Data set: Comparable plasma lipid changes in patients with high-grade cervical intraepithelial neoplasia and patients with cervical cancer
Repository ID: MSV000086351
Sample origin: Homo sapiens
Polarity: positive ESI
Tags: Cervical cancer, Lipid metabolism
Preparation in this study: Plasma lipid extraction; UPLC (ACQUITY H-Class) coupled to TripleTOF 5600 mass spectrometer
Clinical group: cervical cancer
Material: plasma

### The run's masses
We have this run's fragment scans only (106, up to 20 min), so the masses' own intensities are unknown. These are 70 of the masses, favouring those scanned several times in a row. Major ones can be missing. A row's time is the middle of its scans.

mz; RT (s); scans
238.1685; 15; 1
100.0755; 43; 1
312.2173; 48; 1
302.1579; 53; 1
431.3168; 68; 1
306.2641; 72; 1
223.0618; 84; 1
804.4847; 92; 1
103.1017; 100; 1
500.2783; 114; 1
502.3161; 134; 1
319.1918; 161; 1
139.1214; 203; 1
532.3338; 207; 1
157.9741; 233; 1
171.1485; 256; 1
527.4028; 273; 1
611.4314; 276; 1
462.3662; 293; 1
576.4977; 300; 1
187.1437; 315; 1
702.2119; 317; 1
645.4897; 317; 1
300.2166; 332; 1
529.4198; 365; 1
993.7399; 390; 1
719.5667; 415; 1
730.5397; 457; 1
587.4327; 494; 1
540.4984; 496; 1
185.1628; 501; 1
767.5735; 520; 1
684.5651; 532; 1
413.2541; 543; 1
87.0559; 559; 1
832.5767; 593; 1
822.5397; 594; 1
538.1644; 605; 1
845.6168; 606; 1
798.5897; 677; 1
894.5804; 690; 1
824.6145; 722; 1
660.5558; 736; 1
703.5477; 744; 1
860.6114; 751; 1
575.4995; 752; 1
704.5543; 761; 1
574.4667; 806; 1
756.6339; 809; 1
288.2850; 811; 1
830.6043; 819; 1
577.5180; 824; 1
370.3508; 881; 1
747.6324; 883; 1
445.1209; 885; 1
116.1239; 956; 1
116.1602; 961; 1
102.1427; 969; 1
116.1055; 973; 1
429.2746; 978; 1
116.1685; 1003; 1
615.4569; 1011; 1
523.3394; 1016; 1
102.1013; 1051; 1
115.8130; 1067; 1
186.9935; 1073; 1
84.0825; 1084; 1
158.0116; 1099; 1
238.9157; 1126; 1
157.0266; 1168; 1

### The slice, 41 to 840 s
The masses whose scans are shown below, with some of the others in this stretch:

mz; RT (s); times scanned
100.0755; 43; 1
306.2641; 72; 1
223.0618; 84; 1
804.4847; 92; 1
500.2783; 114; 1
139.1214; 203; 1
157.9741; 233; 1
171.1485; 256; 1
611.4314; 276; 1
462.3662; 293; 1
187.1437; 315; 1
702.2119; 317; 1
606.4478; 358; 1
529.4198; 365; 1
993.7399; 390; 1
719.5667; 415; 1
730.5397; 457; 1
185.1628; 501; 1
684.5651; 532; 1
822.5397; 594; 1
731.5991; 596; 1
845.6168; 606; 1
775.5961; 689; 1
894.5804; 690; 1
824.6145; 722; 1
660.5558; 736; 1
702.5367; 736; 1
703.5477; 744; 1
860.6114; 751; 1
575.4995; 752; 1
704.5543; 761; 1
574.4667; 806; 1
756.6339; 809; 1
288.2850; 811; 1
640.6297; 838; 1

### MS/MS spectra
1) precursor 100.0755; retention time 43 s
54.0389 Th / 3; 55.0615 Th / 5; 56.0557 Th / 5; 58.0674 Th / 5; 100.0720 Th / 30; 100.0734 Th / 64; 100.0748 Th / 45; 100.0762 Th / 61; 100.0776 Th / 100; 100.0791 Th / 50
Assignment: Ion formula probably C5H10NO+. This scan alone may not settle the call.

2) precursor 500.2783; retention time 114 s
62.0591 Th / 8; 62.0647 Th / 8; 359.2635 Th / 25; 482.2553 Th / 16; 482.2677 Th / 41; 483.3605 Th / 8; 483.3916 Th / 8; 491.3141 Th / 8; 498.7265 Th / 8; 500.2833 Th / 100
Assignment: Fragment formulas: 482.2677 C25H41NO6P+, 62.0591 C2H8NO+. Tentatively the lipid LPE 20:5 (C25H42NO7P, [M+H]+).

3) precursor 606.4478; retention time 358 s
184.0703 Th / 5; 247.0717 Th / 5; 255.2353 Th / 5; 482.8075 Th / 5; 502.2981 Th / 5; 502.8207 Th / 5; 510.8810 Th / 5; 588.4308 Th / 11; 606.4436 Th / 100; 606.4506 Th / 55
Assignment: Ion formula probably C32H65NO7P+. This scan alone may not settle the call.

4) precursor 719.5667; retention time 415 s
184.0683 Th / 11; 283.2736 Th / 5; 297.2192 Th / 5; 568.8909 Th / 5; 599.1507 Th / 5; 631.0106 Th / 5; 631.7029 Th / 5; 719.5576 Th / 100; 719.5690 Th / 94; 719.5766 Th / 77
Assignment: Ion formula probably C39H80N2O7P+.

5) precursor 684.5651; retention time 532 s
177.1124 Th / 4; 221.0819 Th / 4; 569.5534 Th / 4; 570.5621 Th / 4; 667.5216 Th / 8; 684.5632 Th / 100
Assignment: Reads as inorganic or metal-containing ion.

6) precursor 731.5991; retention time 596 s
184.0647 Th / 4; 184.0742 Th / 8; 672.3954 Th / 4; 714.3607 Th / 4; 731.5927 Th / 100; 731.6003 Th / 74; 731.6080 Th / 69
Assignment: Ion formula probably C41H84N2O6P+.

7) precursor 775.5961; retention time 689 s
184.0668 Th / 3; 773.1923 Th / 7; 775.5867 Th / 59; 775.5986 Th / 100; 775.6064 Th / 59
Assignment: Ion formula probably C42H84N2O8P+.

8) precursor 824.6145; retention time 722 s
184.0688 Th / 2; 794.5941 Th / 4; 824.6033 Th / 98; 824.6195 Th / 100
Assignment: Ion formula probably C47H87NO8P+. This scan alone may not settle the call.

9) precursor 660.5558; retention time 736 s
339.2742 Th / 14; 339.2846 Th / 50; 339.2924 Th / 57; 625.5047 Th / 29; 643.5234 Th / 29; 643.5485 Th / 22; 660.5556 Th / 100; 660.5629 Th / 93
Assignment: Ion formula probably C41H74NO5+. This scan alone may not settle the call.

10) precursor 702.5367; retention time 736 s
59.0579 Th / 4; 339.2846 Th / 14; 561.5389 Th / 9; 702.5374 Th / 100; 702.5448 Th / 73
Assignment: Ion formula probably C39H77NO7P+.

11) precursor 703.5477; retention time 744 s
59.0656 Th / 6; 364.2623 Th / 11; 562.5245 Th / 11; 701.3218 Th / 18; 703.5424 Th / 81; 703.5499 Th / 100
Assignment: Ion formula probably C39H77NO7P+. What was isolated is the M+1 isotope of that ion.

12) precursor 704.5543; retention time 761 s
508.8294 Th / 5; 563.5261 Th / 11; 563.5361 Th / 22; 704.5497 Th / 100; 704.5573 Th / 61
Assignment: Ion formula probably C39H79NO7P+. This scan alone may not settle the call.

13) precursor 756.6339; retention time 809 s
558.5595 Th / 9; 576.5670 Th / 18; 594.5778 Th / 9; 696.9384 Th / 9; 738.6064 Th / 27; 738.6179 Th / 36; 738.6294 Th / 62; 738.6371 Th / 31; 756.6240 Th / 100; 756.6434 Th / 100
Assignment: Tentatively the lipid HexCer 38:1;O2 (C44H85NO8, [M+H]+). This scan alone may not settle the call.

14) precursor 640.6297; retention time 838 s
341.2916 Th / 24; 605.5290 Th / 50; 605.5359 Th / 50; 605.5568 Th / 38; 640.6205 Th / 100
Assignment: Reads as inorganic or metal-containing ion.

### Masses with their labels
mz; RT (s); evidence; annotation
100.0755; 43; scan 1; tentatively C5H10NO+
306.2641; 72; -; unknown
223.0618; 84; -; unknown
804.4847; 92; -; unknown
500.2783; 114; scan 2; tentatively LPE 20:5, C25H42NO7P [M+H]+
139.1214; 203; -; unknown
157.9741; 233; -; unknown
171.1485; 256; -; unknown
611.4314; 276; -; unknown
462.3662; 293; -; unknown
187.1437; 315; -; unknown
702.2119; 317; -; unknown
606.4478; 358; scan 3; tentatively C32H65NO7P+
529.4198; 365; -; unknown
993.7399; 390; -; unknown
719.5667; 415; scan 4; tentatively C39H80N2O7P+
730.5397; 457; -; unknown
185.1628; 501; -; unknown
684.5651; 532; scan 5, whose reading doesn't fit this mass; unknown
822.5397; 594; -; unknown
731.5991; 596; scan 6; tentatively C41H84N2O6P+
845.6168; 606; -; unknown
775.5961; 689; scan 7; tentatively C42H84N2O8P+
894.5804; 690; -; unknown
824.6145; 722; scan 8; tentatively C47H87NO8P+
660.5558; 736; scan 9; tentatively C41H74NO5+
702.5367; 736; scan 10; tentatively C39H77NO7P+
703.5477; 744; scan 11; perhaps an isotope peak of C39H77NO7P+
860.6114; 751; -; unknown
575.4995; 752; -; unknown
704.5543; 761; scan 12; tentatively C39H79NO7P+
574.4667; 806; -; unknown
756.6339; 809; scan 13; tentatively HexCer 38:1;O2, C44H85NO8 [M+H]+
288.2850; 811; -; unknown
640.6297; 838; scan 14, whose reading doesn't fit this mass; unknown